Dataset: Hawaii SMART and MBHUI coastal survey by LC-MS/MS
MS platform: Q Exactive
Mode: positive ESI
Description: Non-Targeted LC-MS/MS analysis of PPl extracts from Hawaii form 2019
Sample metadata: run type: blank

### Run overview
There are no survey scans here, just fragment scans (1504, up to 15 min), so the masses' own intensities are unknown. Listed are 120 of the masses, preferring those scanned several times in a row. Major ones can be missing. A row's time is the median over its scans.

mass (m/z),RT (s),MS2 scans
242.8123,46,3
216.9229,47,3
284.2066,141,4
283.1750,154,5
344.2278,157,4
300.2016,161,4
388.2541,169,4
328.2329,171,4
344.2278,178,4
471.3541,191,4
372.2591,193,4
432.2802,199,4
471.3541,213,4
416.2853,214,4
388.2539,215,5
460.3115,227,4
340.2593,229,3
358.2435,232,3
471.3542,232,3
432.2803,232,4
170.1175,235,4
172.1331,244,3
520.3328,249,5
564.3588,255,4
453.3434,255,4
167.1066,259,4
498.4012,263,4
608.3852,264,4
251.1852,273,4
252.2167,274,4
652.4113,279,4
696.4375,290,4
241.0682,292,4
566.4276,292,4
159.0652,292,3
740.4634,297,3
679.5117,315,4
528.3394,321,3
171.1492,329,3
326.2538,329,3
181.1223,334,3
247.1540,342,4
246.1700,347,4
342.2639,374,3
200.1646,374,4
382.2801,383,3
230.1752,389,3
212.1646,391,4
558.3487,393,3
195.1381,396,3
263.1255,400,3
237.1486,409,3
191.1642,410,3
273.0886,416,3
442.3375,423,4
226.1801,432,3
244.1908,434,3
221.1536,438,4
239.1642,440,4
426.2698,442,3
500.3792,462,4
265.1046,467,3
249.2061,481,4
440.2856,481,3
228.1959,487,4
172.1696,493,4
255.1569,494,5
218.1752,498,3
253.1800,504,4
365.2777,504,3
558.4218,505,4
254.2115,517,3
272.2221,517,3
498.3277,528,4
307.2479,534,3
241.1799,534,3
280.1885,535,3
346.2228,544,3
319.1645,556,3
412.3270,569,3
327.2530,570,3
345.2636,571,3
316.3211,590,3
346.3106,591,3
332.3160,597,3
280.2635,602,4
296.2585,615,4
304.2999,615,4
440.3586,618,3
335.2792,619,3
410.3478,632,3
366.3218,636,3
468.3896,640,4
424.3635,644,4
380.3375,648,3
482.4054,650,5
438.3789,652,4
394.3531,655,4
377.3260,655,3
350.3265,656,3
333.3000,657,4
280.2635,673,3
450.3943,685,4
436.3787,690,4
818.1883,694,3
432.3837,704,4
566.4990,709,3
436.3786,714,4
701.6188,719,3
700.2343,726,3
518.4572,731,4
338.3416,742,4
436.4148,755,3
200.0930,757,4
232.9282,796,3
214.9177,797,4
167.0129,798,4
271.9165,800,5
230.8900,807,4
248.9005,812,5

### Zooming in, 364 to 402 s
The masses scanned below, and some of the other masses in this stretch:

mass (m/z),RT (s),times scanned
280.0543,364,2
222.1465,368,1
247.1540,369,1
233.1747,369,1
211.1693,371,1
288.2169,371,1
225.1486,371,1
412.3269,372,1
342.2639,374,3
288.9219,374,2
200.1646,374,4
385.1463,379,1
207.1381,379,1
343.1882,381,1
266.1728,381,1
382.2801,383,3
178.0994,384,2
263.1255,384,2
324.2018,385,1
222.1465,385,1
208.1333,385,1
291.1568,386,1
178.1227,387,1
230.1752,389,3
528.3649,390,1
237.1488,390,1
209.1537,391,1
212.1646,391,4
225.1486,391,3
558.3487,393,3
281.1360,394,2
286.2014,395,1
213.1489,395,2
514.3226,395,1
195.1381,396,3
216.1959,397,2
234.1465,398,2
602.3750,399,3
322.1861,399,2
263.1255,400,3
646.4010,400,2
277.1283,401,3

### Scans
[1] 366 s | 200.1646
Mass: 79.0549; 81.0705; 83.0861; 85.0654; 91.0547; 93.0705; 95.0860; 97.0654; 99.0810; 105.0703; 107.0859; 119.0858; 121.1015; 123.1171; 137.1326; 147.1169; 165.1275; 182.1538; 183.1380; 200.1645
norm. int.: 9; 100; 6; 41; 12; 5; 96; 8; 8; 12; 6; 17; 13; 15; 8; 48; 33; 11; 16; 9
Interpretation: Ion formula C11H22NO2+; adduct and structure open. (p = 0.96).
Assigned peaks: 200.1645 = C11H22NO2+ (precursor) | 183.1380 = C11H19O2+ | 182.1538 = C11H20NO+ | 165.1275 = C11H17O+ | 147.1169 = C11H15+ | 137.1326 = C10H17+ | 123.1171 = C9H15+ | 121.1015 = C9H13+ | 119.0858 = C9H11+ | 107.0859 = C8H11+ | 105.0703 = C8H9+ | 99.0810 = C6H11O+ | 97.0654 = C6H9O+ | 95.0860 = C7H11+ | 93.0705 = C7H9+ | 91.0547 = C7H7+ | 85.0654 = C5H9O+ | 83.0861 = C6H11+ | 81.0705 = C6H9+ | 79.0549 = C6H7+

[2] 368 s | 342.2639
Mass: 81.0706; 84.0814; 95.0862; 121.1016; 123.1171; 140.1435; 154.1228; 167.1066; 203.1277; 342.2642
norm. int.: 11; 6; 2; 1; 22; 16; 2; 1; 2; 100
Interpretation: Ion formula C19H36NO4+; adduct and structure open. (p = 1.00). Class: Fatty Acyls.
Assigned peaks: 342.2642 = C19H36NO4+ (precursor) | 203.1277 = C10H19O4+ | 167.1066 = C10H15O2+ | 154.1228 = C9H16NO+ | 140.1435 = C9H18N+ | 123.1171 = C9H15+ | 121.1016 = C9H13+ | 95.0862 = C7H11+ | 84.0814 = C5H10N+ | 81.0706 = C6H9+

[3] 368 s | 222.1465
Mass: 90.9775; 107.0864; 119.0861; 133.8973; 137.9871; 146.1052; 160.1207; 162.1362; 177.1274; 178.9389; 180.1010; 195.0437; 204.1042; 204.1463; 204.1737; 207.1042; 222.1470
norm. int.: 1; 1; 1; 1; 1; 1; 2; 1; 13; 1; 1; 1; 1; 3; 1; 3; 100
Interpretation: Ion formula C11H21NNaO2+; adduct and structure open. This ion alone may not settle the call.

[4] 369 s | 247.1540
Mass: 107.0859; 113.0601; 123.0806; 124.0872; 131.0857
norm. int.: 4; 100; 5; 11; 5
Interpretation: C12H23O5+; most likely C12H22O5 as [M+H]+. No structure assigned. (p = 0.76).
Assigned peaks: 131.0857 = C10H11+ | 123.0806 = C8H11O+ | 113.0601 = C6H9O2+ | 107.0859 = C8H11+

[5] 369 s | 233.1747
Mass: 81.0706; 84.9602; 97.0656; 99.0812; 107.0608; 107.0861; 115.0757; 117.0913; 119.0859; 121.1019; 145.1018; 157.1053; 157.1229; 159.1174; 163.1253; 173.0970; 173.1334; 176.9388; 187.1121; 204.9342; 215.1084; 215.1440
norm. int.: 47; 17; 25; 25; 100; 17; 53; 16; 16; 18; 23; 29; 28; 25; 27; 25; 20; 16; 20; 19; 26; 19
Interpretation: Low-mass fragments fit 157.1229 C9H17O2+, 117.0913 C6H13O2+, 115.0757 C6H11O2+, 107.0608 C6H7N2+, 99.0812 C6H11O+.

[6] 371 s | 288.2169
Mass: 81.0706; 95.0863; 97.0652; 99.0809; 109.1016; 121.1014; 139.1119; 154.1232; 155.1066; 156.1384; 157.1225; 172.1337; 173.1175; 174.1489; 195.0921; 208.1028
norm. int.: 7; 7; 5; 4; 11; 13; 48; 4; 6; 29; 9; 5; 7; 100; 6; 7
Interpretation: Ion formula C15H30NO4+; adduct and structure open. (p = 0.99).
Assigned peaks: 174.1489 = C9H20NO2+ | 173.1175 = C9H17O3+ | 172.1337 = C9H18NO2+ | 157.1225 = C9H17O2+ | 156.1384 = C9H18NO+ | 155.1066 = C9H15O2+ | 154.1232 = C9H16NO+ | 139.1119 = C9H15O+ | 121.1014 = C9H13+ | 109.1016 = C8H13+ | 99.0809 = C6H11O+ | 97.0652 = C6H9O+ | 95.0863 = C7H11+ | 81.0706 = C6H9+

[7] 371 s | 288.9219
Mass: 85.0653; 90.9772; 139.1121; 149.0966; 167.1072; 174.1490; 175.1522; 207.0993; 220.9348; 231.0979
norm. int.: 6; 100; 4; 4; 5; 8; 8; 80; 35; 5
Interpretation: Low-mass fragments fit 85.0653 C5H9O+.

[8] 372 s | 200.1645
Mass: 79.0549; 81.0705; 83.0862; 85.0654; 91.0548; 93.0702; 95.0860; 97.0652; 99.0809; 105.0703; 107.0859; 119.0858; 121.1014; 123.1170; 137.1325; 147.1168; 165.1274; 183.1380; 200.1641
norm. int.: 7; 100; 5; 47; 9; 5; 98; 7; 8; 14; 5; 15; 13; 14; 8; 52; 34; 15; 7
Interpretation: Ion formula C11H22NO2+; adduct and structure open. (p = 0.96).
Assigned peaks: 200.1641 = C11H22NO2+ (precursor) | 183.1380 = C11H19O2+ | 165.1274 = C11H17O+ | 147.1168 = C11H15+ | 137.1325 = C10H17+ | 123.1170 = C9H15+ | 121.1014 = C9H13+ | 119.0858 = C9H11+ | 107.0859 = C8H11+ | 105.0703 = C8H9+ | 99.0809 = C6H11O+ | 97.0652 = C6H9O+ | 95.0860 = C7H11+ | 93.0702 = C7H9+ | 91.0548 = C7H7+ | 85.0654 = C5H9O+ | 83.0862 = C6H11+ | 81.0705 = C6H9+ | 79.0549 = C6H7+

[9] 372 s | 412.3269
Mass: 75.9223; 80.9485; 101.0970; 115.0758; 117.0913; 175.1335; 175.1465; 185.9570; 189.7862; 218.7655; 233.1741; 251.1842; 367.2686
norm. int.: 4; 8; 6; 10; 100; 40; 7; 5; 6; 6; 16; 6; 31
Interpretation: Best ion formula, uncertain: C20H46NO7+. (p = 0.59).
Possible structures for C20H42O7 [M+NH4]+ (probability): CCOCC(C)OCC(C)OCC(C)OCC(C)OCC(C)OCC(C)O (32%) | CCOC(C)COC(C)COC(C)COC(C)COC(C)COC(C)CO (15%) | none of these (53%)
Assigned peaks: 175.1335 = C9H19O3+ | 117.0913 = C6H13O2+ | 115.0758 = C6H11O2+ | 101.0970 = C6H13O+

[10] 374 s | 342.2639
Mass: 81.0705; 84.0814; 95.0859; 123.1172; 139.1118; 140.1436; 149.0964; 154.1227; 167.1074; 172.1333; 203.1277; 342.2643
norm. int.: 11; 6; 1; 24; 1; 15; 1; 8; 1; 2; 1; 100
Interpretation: Ion formula C19H36NO4+; adduct and structure open. (p = 1.00).
Assigned peaks: 342.2643 = C19H36NO4+ (precursor) | 203.1277 = C10H19O4+ | 172.1333 = C9H18NO2+ | 167.1074 = C10H15O2+ | 154.1227 = C9H16NO+ | 149.0964 = C10H13O+ | 140.1436 = C9H18N+ | 139.1118 = C9H15O+ | 123.1172 = C9H15+ | 95.0859 = C7H11+ | 84.0814 = C5H10N+ | 81.0705 = C6H9+

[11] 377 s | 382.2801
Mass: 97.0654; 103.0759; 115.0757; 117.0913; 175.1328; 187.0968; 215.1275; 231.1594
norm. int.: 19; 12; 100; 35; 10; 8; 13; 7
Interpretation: C18H40NO7+; most likely C18H36O7 as [M+NH4]+. No structure assigned. (p = 0.96). Class: Organooxygen compounds.
Possible structures for C18H36O7 [M+NH4]+ (probability): CC(O)COC(C)COC(C)COC(C)COC(C)COCC1CO1 (in silico) (7%) | CC(O)COC(C)COCC(C)OCC(C)OCC1COC(C)(C)O1 (4%) | CC(=O)COCC(C)OCC(C)OCC(C)OCC(C)OCC(C)O (in silico) (3%) | none of these (86%)
Assigned peaks: 187.0968 = C9H15O4+ | 175.1328 = C9H19O3+ | 117.0913 = C6H13O2+ | 115.0757 = C6H11O2+ | 103.0759 = C5H11O2+ | 97.0654 = C6H9O+

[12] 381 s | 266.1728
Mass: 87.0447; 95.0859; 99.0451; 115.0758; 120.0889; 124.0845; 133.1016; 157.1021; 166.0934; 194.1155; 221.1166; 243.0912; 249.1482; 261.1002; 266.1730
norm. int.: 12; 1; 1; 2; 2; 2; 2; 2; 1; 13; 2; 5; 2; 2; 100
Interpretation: Best ion formula, uncertain: C13H25NNaO3+. (p = 0.70).
Assigned peaks: 266.1730 = C13H25NNaO3+ (precursor) | 194.1155 = C9H17NNaO2+ | 157.1021 = C12H13+ | 133.1016 = C10H13+ | 115.0758 = C6H11O2+ | 99.0451 = C5H7O2+ | 95.0859 = C7H11+ | 87.0447 = C4H7O2+

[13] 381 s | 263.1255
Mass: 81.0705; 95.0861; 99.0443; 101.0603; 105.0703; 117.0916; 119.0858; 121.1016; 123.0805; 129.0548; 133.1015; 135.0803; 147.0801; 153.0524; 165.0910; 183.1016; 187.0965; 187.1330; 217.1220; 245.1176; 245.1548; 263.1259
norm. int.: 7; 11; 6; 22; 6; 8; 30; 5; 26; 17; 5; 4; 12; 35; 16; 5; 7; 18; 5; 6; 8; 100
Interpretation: Ion formula C13H20NaO4+; adduct and structure open. This ion alone may not settle the call. (p = 0.96).
Assigned peaks: 263.1259 = C13H20NaO4+ (precursor) | 187.1330 = C10H19O3+ | 187.0965 = C9H15O4+ | 183.1016 = C10H15O3+ | 165.0910 = C10H13O2+ | 153.0524 = C6H10NaO3+ | 147.0801 = C10H11O+ | 135.0803 = C9H11O+ | 133.1015 = C10H13+ | 129.0548 = C6H9O3+ | 123.0805 = C8H11O+ | 121.1016 = C9H13+ | 119.0858 = C9H11+ | 117.0916 = C6H13O2+ | 105.0703 = C8H9+ | 101.0603 = C5H9O2+ | 99.0443 = C5H7O2+ | 95.0861 = C7H11+ | 81.0705 = C6H9+

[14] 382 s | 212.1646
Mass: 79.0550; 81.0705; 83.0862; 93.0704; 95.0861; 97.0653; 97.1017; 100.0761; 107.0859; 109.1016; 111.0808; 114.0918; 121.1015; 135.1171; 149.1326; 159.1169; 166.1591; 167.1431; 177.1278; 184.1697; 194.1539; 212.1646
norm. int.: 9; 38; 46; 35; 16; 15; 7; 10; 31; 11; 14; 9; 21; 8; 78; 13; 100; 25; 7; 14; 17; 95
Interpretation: Ion formula C12H22NO2+; adduct and structure open. (p = 1.00).
Assigned peaks: 212.1646 = C12H22NO2+ (precursor) | 194.1539 = C12H20NO+ | 184.1697 = C11H22NO+ | 177.1278 = C12H17O+ | 167.1431 = C11H19O+ | 166.1591 = C11H20N+ | 159.1169 = C12H15+ | 149.1326 = C11H17+ | 135.1171 = C10H15+ | 121.1015 = C9H13+ | 114.0918 = C6H12NO+ | 111.0808 = C7H11O+ | 109.1016 = C8H13+ | 107.0859 = C8H11+ | 100.0761 = C5H10NO+ | 97.1017 = C7H13+ | 97.0653 = C6H9O+ | 95.0861 = C7H11+ | 93.0704 = C7H9+ | 83.0862 = C6H11+ | 81.0705 = C6H9+ | 79.0550 = C6H7+

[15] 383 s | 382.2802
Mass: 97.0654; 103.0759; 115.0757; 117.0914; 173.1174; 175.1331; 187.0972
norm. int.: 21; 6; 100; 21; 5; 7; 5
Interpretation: C18H40NO7+; most likely C18H36O7 as [M+NH4]+. No structure assigned. (p = 0.99). Class: Organooxygen compounds.
Possible structures for C18H36O7 [M+NH4]+ (probability): CC(O)COC(C)COC(C)COC(C)COC(C)COCC1CO1 (in silico) (7%) | CC(O)COC(C)COCC(C)OCC(C)OCC1COC(C)(C)O1 (4%) | CC(=O)COCC(C)OCC(C)OCC(C)OCC(C)OCC(C)O (in silico) (3%) | none of these (86%)
Assigned peaks: 187.0972 = C9H15O4+ | 175.1331 = C9H19O3+ | 173.1174 = C9H17O3+ | 117.0914 = C6H13O2+ | 115.0757 = C6H11O2+ | 103.0759 = C5H11O2+ | 97.0654 = C6H9O+

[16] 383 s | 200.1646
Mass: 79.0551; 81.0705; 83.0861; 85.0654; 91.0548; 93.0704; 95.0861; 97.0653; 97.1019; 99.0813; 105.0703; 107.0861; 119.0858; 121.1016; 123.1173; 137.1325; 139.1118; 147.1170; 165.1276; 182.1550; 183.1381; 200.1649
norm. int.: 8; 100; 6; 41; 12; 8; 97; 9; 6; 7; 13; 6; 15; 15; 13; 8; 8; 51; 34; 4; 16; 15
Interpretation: Ion formula C11H22NO2+; adduct and structure open. (p = 0.96).
Assigned peaks: 200.1649 = C11H22NO2+ (precursor) | 183.1381 = C11H19O2+ | 182.1550 = C11H20NO+ | 165.1276 = C11H17O+ | 147.1170 = C11H15+ | 139.1118 = C9H15O+ | 137.1325 = C10H17+ | 123.1173 = C9H15+ | 121.1016 = C9H13+ | 119.0858 = C9H11+ | 107.0861 = C8H11+ | 105.0703 = C8H9+ | 99.0813 = C6H11O+ | 97.1019 = C7H13+ | 97.0653 = C6H9O+ | 95.0861 = C7H11+ | 93.0704 = C7H9+ | 91.0548 = C7H7+ | 85.0654 = C5H9O+ | 83.0861 = C6H11+ | 81.0705 = C6H9+ | 79.0551 = C6H7+

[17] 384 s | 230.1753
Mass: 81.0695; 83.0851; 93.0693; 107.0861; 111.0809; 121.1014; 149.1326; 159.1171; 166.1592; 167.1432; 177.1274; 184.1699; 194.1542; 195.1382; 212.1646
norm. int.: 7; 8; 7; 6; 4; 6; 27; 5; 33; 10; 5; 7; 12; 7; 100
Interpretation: C12H24NO3+; most likely C12H23NO3 as [M+H]+. No structure assigned. (p = 0.98). Class: Fatty Acyls.
Possible structures for C12H23NO3 [M+H]+ (probability): 12-amino-12-oxododecanoic acid, NC(=O)CCCCCCCCCCC(=O)O (in silico) (21%) | none of these (79%)
Assigned peaks: 212.1646 = C12H22NO2+ | 195.1382 = C12H19O2+ | 194.1542 = C12H20NO+ | 184.1699 = C11H22NO+ | 177.1274 = C12H17O+ | 167.1432 = C11H19O+ | 166.1592 = C11H20N+ | 159.1171 = C12H15+ | 149.1326 = C11H17+ | 121.1014 = C9H13+ | 111.0809 = C7H11O+ | 107.0861 = C8H11+ | 93.0693 = C7H9+ | 83.0851 = C6H11+ | 81.0695 = C6H9+

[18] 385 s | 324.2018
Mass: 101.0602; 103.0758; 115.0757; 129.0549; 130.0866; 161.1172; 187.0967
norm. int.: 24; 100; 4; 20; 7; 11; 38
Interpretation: C14H30NO7+; most likely C14H26O7 as [M+NH4]+. No structure assigned. (p = 0.97).
Assigned peaks: 161.1172 = C8H17O3+ | 129.0549 = C6H9O3+ | 115.0757 = C6H11O2+ | 103.0758 = C5H11O2+ | 101.0602 = C5H9O2+

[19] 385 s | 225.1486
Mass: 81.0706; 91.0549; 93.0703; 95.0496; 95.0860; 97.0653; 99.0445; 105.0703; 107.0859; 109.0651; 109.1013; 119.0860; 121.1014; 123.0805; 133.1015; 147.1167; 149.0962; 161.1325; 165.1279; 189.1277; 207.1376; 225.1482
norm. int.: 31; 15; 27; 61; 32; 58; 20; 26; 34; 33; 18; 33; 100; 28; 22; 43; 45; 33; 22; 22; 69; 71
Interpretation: C13H21O3+; most likely C13H20O3 as [M+H]+. No structure assigned. (p = 0.88).
Assigned peaks: 225.1482 = C13H21O3+ (precursor) | 189.1277 = C13H17O+ | 165.1279 = C11H17O+ | 161.1325 = C12H17+ | 149.0962 = C10H13O+ | 147.1167 = C11H15+ | 133.1015 = C10H13+ | 123.0805 = C8H11O+ | 121.1014 = C9H13+ | 119.0860 = C9H11+ | 109.1013 = C8H13+ | 109.0651 = C7H9O+ | 107.0859 = C8H11+ | 105.0703 = C8H9+ | 99.0445 = C5H7O2+ | 97.0653 = C6H9O+ | 95.0860 = C7H11+ | 95.0496 = C6H7O+ | 93.0703 = C7H9+ | 91.0549 = C7H7+ | 81.0706 = C6H9+

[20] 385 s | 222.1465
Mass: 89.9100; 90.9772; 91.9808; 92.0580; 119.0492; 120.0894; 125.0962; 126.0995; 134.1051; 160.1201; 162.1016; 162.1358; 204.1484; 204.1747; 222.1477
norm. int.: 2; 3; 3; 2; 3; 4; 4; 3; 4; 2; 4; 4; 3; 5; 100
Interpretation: Ion formula C11H21NNaO2+; adduct and structure open. This ion alone may not settle the call.

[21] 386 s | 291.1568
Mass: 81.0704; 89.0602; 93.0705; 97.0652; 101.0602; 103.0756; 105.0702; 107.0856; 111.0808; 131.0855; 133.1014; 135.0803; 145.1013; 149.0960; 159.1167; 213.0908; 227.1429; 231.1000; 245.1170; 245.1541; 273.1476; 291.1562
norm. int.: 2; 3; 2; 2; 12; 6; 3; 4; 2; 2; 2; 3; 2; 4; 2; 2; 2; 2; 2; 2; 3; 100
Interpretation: Best ion formula, uncertain: C15H24NaO4+. (p = 0.59).
Assigned peaks: 291.1562 = C15H24NaO4+ (precursor) | 273.1476 = C15H22NaO3+ | 231.1000 = C12H16NaO3+ | 159.1167 = C12H15+ | 149.0960 = C10H13O+ | 145.1013 = C11H13+ | 135.0803 = C9H11O+ | 133.1014 = C10H13+ | 131.0855 = C10H11+ | 111.0808 = C7H11O+ | 107.0856 = C8H11+ | 105.0702 = C8H9+ | 103.0756 = C5H11O2+ | 101.0602 = C5H9O2+ | 97.0652 = C6H9O+ | 93.0705 = C7H9+ | 81.0704 = C6H9+

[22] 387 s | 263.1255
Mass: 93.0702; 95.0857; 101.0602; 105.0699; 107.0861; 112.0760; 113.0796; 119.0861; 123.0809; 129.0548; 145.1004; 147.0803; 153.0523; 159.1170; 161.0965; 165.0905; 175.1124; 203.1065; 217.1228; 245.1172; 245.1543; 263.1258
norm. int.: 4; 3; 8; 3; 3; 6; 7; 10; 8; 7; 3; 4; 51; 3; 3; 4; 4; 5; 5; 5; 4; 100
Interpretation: Ion formula C13H20NaO4+; adduct and structure open. This ion alone may not settle the call. (p = 0.98).
Assigned peaks: 263.1258 = C13H20NaO4+ (precursor) | 203.1065 = C13H15O2+ | 175.1124 = C12H15O+ | 161.0965 = C11H13O+ | 159.1170 = C12H15+ | 153.0523 = C6H10NaO3+ | 147.0803 = C10H11O+ | 129.0548 = C6H9O3+ | 123.0809 = C8H11O+ | 119.0861 = C9H11+ | 107.0861 = C8H11+ | 105.0699 = C8H9+ | 101.0602 = C5H9O2+ | 95.0857 = C7H11+ | 93.0702 = C7H9+

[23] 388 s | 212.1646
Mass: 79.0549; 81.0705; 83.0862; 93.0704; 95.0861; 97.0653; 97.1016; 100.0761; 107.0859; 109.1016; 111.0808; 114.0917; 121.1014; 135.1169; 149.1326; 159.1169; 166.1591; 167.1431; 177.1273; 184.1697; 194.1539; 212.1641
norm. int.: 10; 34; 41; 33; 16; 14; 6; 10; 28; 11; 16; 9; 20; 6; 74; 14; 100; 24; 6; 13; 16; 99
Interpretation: Elutes with scan 17, and together they fit one molecule, C12H23NO3, as [M+H]+ there and [M+H-H2O]+ here. So this ion is probably C12H22NO2+.
Assigned peaks: 212.1641 = C12H22NO2+ (precursor) | 194.1539 = C12H20NO+ | 184.1697 = C11H22NO+ | 177.1273 = C12H17O+ | 167.1431 = C11H19O+ | 166.1591 = C11H20N+ | 159.1169 = C12H15+ | 149.1326 = C11H17+ | 135.1169 = C10H15+ | 121.1014 = C9H13+ | 114.0917 = C6H12NO+ | 111.0808 = C7H11O+ | 109.1016 = C8H13+ | 107.0859 = C8H11+ | 100.0761 = C5H10NO+ | 97.1016 = C7H13+ | 97.0653 = C6H9O+ | 95.0861 = C7H11+ | 93.0704 = C7H9+ | 83.0862 = C6H11+ | 81.0705 = C6H9+ | 79.0549 = C6H7+

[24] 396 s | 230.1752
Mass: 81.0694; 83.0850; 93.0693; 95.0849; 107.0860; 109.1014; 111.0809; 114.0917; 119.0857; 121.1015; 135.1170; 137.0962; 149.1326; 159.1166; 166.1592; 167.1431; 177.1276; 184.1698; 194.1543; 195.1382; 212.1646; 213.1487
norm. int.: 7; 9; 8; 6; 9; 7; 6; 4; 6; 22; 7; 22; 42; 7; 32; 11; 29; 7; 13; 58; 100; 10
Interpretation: C12H24NO3+; most likely C12H23NO3 as [M+H]+. No structure assigned. (p = 0.96). Class: Fatty Acyls.
Possible structures for C12H23NO3 [M+H]+ (probability): 12-amino-12-oxododecanoic acid, NC(=O)CCCCCCCCCCC(=O)O (in silico) (21%) | none of these (79%)
Assigned peaks: 213.1487 = C12H21O3+ | 212.1646 = C12H22NO2+ | 195.1382 = C12H19O2+ | 194.1543 = C12H20NO+ | 184.1698 = C11H22NO+ | 177.1276 = C12H17O+ | 167.1431 = C11H19O+ | 166.1592 = C11H20N+ | 159.1166 = C12H15+ | 149.1326 = C11H17+ | 137.0962 = C9H13O+ | 135.1170 = C10H15+ | 121.1015 = C9H13+ | 119.0857 = C9H11+ | 114.0917 = C6H12NO+ | 111.0809 = C7H11O+ | 109.1014 = C8H13+ | 107.0860 = C8H11+ | 95.0849 = C7H11+ | 93.0693 = C7H9+ | 83.0850 = C6H11+ | 81.0694 = C6H9+

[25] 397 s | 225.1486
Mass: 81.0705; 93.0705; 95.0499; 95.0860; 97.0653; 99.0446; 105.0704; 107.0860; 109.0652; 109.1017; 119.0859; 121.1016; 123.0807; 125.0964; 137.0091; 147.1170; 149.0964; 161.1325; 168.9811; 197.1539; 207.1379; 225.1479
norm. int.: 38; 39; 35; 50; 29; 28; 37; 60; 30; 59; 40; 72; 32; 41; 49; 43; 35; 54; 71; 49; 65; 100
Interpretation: C13H21O3+; most likely C13H20O3 as [M+H]+. No structure assigned. (p = 0.86).
Assigned peaks: 225.1479 = C13H21O3+ (precursor) | 207.1379 = C13H19O2+ | 197.1539 = C12H21O2+ | 161.1325 = C12H17+ | 149.0964 = C10H13O+ | 147.1170 = C11H15+ | 125.0964 = C8H13O+ | 123.0807 = C8H11O+ | 121.1016 = C9H13+ | 119.0859 = C9H11+ | 109.1017 = C8H13+ | 109.0652 = C7H9O+ | 107.0860 = C8H11+ | 105.0704 = C8H9+ | 99.0446 = C5H7O2+ | 97.0653 = C6H9O+ | 95.0860 = C7H11+ | 95.0499 = C6H7O+ | 93.0705 = C7H9+ | 81.0705 = C6H9+

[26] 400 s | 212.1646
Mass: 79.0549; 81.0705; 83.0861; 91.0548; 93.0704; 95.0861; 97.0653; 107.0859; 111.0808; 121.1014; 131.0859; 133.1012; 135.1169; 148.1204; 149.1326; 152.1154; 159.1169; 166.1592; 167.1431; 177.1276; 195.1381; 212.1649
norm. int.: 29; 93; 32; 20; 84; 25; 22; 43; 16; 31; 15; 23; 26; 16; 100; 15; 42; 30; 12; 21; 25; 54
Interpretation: This mass peaks at the same time as that of scan 17, and together they fit one molecule, C12H23NO3, as [M+H]+ there and [M+H-H2O]+ here. That would make the ion C12H22NO2+.
Assigned peaks: 212.1649 = C12H22NO2+ (precursor) | 195.1381 = C12H19O2+ | 177.1276 = C12H17O+ | 167.1431 = C11H19O+ | 166.1592 = C11H20N+ | 159.1169 = C12H15+ | 149.1326 = C11H17+ | 135.1169 = C10H15+ | 133.1012 = C10H13+ | 131.0859 = C10H11+ | 121.1014 = C9H13+ | 111.0808 = C7H11O+ | 107.0859 = C8H11+ | 97.0653 = C6H9O+ | 95.0861 = C7H11+ | 93.0704 = C7H9+ | 91.0548 = C7H7+ | 83.0861 = C6H11+ | 81.0705 = C6H9+ | 79.0549 = C6H7+

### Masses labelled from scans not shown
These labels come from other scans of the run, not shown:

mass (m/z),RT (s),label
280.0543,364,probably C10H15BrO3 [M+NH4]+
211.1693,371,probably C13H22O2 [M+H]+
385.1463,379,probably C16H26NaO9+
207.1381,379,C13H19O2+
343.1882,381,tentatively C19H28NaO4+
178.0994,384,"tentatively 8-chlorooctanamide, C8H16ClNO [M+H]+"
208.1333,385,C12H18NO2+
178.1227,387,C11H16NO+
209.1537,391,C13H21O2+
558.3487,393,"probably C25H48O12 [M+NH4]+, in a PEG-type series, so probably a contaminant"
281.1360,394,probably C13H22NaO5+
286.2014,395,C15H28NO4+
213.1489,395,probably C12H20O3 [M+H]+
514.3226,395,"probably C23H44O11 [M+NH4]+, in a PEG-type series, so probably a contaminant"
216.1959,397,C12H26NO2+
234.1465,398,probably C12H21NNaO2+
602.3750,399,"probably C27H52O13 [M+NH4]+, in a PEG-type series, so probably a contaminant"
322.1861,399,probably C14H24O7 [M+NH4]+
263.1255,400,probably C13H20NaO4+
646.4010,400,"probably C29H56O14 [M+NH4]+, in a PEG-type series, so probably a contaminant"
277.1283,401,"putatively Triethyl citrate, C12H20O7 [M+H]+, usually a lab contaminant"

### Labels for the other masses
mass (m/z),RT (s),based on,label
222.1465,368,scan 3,probably C11H21NNaO2+
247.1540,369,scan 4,probably C12H22O5 [M+H]+
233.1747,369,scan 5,unassigned
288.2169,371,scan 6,C15H30NO4+
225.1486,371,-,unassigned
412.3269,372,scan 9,tentatively C20H46NO7+
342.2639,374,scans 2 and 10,C19H36NO4+
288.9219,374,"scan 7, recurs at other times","unassigned (perhaps background, or a peak's tail)"
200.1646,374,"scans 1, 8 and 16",C11H22NO2+
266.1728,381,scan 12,tentatively C13H25NNaO3+
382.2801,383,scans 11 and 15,probably C18H36O7 [M+NH4]+
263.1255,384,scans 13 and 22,probably C13H20NaO4+
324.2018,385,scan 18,probably C14H26O7 [M+NH4]+
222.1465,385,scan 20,probably C11H21NNaO2+
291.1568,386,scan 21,tentatively C15H24NaO4+
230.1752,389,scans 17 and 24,probably C12H23NO3 [M+H]+
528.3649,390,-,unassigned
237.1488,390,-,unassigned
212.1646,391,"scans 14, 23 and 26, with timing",probably [M+H-H2O]+ of the molecule that gives 230.1752 (C12H23NO3)
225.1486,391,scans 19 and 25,probably C13H20O3 [M+H]+
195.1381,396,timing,probably [M+H-H2O]+ of the molecule that gives 213.1489 (C12H20O3)

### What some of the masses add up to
- At 389 s, 2 masses probably come from one molecule, C12H23NO3: 230.1752 [M+H]+ and 212.1646 [M+H-H2O]+.
- At 395 s, 2 masses probably come from one molecule, C12H20O3: 213.1489 [M+H]+ and 195.1381 [M+H-H2O]+.